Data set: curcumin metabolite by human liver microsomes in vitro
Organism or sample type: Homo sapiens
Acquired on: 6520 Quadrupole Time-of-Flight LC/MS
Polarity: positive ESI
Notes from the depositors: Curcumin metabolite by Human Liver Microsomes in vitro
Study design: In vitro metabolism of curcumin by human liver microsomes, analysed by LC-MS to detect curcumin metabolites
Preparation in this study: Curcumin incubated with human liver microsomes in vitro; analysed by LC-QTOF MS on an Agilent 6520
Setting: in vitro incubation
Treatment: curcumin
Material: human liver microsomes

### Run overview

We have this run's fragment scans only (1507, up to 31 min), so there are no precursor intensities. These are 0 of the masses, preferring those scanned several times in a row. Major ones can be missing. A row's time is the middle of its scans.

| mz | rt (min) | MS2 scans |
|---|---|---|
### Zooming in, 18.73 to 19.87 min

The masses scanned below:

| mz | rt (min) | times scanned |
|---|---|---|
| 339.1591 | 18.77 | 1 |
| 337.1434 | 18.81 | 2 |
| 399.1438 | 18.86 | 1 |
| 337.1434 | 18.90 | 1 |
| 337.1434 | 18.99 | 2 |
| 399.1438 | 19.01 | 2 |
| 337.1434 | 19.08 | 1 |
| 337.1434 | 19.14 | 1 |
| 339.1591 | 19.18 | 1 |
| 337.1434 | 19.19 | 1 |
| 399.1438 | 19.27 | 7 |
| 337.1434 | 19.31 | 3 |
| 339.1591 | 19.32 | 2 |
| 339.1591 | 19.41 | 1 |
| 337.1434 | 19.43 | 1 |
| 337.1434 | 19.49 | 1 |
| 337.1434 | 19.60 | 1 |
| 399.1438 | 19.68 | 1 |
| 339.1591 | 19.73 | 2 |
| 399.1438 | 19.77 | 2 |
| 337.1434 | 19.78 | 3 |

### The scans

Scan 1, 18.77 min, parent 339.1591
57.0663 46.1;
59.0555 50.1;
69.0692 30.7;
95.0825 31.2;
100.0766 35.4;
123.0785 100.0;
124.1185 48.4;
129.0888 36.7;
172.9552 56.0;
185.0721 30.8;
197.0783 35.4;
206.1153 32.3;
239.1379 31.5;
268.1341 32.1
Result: Fragments with one fitting formula: 69.0692 C5H9+.

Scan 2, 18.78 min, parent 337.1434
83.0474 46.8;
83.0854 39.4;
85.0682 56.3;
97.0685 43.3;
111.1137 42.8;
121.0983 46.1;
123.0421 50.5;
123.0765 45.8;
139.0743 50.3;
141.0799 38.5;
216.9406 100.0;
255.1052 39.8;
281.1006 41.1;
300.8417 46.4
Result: Fragments with one fitting formula: 83.0854 C6H11+.

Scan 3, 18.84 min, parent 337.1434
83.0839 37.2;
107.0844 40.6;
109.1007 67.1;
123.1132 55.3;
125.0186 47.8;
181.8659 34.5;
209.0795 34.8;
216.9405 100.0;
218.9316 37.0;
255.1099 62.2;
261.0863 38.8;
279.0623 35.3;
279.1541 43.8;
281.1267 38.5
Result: Fragments with one fitting formula: 109.1007 C8H13+, 107.0844 C8H11+.

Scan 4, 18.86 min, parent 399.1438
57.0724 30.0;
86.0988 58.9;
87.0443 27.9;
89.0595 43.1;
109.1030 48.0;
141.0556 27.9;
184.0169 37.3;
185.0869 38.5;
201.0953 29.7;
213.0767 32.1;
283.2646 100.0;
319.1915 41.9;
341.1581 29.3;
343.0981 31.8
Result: Fragments with one fitting formula: 89.0595 C4H9O2+, 87.0443 C4H7O2+.

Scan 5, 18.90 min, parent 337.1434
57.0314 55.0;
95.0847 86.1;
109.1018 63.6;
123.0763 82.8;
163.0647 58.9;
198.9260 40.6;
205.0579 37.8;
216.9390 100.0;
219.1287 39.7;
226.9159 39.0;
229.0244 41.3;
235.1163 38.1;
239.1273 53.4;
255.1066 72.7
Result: Fragments with one fitting formula: 109.1018 C8H13+, 95.0847 C7H11+.

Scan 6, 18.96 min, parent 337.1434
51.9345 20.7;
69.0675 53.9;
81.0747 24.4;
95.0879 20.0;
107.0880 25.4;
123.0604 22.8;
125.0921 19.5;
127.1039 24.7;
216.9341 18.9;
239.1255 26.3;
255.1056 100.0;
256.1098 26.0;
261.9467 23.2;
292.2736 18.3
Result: Tentative composition C21H21O4+. Much of the strong signal is not assigned to this ion.

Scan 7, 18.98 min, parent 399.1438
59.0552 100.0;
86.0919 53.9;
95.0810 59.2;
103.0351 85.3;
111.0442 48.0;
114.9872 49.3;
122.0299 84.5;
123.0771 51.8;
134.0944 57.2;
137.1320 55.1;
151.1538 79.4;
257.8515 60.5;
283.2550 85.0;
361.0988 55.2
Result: Fragments with one fitting formula: 137.1320 C10H17+, 111.0442 C6H7O2+.

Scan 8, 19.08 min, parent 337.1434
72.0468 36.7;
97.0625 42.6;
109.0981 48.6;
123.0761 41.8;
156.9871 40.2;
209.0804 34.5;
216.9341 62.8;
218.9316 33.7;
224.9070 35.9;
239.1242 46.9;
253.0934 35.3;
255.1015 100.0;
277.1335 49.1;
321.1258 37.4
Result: Tentative composition C21H21O4+. Much of the strong signal is not assigned to this ion.

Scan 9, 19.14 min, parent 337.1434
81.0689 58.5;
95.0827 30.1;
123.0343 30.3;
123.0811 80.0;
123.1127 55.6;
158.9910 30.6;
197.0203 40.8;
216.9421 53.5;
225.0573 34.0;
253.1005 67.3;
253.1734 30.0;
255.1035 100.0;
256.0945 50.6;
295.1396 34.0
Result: Fragments with one fitting formula: 81.0689 C6H9+.

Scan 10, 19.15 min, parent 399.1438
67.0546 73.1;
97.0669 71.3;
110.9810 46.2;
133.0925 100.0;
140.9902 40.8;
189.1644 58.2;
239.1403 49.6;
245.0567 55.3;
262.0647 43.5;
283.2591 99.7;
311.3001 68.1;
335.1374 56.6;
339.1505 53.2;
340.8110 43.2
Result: Fragments with one fitting formula: 67.0546 C5H7+.

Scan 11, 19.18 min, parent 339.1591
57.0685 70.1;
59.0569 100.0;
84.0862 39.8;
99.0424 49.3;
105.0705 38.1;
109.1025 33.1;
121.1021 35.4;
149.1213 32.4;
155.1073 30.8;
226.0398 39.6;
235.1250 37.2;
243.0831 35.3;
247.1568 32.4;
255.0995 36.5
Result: Tentative composition C21H23O4+. Much of the strong signal is not assigned to this ion.

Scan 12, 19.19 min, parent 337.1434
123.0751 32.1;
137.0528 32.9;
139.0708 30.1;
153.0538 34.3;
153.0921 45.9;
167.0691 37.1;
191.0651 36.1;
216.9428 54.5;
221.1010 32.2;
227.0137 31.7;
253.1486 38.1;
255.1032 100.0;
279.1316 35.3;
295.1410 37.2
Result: No annotation.

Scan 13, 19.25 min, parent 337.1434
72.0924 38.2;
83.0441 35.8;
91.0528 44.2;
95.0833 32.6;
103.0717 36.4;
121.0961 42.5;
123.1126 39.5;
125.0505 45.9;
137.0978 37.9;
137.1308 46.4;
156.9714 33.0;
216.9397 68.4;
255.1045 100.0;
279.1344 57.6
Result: Fragments with one fitting formula: 121.0961 C4H13N2O2+.

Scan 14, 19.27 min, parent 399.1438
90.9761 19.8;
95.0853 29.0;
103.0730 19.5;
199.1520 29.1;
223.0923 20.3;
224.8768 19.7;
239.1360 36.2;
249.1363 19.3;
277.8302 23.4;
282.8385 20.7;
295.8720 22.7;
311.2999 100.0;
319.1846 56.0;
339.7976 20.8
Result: Neutral losses: SO3 to 319.1846. Fragments with one fitting formula: 95.0853 C7H11+.

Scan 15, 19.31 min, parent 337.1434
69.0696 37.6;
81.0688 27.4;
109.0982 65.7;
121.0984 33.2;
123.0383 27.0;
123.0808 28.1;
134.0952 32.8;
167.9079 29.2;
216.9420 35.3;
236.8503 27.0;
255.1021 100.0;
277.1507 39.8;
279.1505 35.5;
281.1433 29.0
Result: Fragments with one fitting formula: 134.0952 C9H12N+, 81.0688 C6H9+, 69.0696 C5H9+.

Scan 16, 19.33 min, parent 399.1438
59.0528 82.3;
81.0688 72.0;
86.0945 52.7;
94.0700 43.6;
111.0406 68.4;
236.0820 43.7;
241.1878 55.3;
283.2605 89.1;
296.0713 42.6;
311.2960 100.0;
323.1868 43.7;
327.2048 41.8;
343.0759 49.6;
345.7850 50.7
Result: Tentative composition C15H23N6O5S+. The call may need more than this one scan. Much of the strong signal is not assigned to this ion.

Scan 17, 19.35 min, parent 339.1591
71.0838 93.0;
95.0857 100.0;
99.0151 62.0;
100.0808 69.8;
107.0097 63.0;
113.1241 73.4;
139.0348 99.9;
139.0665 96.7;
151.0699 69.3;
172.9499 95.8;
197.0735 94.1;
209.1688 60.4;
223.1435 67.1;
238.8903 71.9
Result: Tentative composition C21H23O4+. Much of the strong signal is not assigned to this ion.

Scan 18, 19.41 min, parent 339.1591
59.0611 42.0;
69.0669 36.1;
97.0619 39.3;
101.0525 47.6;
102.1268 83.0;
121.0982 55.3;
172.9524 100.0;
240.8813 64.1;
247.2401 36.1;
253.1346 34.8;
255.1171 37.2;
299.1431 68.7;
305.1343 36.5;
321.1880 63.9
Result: Fragments with one fitting formula: 102.1268 C6H16N+, 59.0611 C2H7N2+.

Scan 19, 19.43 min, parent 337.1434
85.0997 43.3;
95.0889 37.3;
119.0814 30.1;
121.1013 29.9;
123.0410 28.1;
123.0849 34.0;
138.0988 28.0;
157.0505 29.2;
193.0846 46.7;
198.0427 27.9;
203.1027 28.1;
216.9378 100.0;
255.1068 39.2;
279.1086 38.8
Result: Fragments with one fitting formula: 121.1013 C9H13+.

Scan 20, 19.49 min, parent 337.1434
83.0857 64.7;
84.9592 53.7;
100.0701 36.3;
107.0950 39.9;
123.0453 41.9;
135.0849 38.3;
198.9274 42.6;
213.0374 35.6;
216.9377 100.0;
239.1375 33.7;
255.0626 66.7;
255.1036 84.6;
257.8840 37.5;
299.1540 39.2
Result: Fragments with one fitting formula: 83.0857 C6H11+.

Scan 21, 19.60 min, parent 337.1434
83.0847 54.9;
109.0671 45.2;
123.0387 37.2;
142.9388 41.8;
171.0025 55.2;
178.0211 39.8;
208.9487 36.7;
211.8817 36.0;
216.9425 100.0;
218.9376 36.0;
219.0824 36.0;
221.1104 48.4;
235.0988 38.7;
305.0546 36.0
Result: Fragments with one fitting formula: 83.0847 C6H11+.

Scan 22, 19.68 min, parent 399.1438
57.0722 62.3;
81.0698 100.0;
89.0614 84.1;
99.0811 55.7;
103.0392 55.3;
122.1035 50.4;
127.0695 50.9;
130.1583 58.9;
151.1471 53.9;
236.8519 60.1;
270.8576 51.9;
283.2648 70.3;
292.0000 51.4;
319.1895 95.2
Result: Tentative composition C22H23O7+. Much of the strong signal is not assigned to this ion.

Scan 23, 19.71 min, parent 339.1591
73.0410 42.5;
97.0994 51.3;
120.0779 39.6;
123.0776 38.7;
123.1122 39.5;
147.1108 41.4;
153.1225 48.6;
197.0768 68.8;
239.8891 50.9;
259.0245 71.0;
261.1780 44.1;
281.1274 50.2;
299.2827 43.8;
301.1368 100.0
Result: No annotation.

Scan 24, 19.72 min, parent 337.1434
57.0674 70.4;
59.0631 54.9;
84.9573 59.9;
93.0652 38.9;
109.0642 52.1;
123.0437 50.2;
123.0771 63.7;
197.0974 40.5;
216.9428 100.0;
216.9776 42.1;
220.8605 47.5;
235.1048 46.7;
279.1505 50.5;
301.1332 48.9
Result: Unknown.

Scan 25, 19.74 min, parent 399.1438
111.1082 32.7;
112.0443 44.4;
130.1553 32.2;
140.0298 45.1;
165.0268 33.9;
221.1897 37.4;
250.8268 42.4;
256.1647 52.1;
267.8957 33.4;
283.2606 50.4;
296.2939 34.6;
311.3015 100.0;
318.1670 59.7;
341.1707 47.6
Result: Not annotated.

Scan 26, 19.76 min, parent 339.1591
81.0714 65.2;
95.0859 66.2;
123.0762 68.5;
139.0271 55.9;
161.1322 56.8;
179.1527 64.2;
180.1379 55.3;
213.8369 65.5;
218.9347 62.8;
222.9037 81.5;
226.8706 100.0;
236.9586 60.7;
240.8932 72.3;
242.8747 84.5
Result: Tentative composition C21H23O4+. Much of the strong signal is not assigned to this ion.

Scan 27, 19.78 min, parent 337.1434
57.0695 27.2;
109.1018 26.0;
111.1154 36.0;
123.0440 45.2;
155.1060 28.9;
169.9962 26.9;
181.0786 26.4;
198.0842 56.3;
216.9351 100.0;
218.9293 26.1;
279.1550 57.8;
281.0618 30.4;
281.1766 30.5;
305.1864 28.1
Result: Fragments with one fitting formula: 123.0440 C7H7O2+, 109.1018 C8H13+, 57.0695 C4H9+.

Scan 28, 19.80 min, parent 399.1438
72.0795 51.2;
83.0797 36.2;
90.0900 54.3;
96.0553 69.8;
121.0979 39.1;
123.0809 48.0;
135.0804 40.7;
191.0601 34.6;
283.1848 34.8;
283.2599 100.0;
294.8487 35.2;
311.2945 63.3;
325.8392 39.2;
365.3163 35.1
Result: Fragments with one fitting formula: 135.0804 C9H11O+.

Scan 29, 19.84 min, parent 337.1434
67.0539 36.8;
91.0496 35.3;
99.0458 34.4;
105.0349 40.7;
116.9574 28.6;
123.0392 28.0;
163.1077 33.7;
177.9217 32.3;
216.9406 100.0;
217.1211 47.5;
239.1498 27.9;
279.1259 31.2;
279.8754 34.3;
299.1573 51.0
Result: Fragments with one fitting formula: 67.0539 C5H7+.

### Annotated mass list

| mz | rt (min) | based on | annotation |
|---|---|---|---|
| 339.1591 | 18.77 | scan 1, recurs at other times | unknown (perhaps background, or a peak's tail) |
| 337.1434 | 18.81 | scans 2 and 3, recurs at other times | unknown (perhaps background, or a peak's tail) |
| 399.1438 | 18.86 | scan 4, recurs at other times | unknown (perhaps background, or a peak's tail) |
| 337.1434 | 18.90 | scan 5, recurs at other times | unknown (perhaps background, or a peak's tail) |
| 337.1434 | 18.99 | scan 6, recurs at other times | tentatively C21H21O4+ (the spectrum may be mixed) (perhaps background, or a peak's tail) |
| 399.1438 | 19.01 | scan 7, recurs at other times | unknown (perhaps background, or a peak's tail) |
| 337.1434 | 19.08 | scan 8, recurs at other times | tentatively C21H21O4+ (the spectrum may be mixed) (perhaps background, or a peak's tail) |
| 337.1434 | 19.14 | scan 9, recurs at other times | unknown (perhaps background, or a peak's tail) |
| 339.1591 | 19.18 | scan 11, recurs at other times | tentatively C21H23O4+ (the spectrum may be mixed) (perhaps background, or a peak's tail) |
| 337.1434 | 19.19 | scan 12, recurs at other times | unknown (perhaps background, or a peak's tail) |
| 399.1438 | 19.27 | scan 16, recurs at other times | tentatively C15H23N6O5S+ (the spectrum may be mixed) (perhaps background, or a peak's tail) |
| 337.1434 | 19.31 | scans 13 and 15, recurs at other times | unknown (perhaps background, or a peak's tail) |
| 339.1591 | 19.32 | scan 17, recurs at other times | tentatively C21H23O4+ (the spectrum may be mixed) (perhaps background, or a peak's tail) |
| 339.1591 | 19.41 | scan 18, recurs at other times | unknown (perhaps background, or a peak's tail) |
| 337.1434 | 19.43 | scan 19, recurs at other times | unknown (perhaps background, or a peak's tail) |
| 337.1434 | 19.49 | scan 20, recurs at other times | unknown (perhaps background, or a peak's tail) |
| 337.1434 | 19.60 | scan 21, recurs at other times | unknown (perhaps background, or a peak's tail) |
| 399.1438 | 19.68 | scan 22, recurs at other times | tentatively C22H23O7+ (the spectrum may be mixed) (perhaps background, or a peak's tail) |
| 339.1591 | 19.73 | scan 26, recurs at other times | tentatively C21H23O4+ (the spectrum may be mixed) (perhaps background, or a peak's tail) |
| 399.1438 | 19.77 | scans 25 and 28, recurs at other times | unknown (perhaps background, or a peak's tail) |
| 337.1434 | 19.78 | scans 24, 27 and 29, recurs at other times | unknown (perhaps background, or a peak's tail) |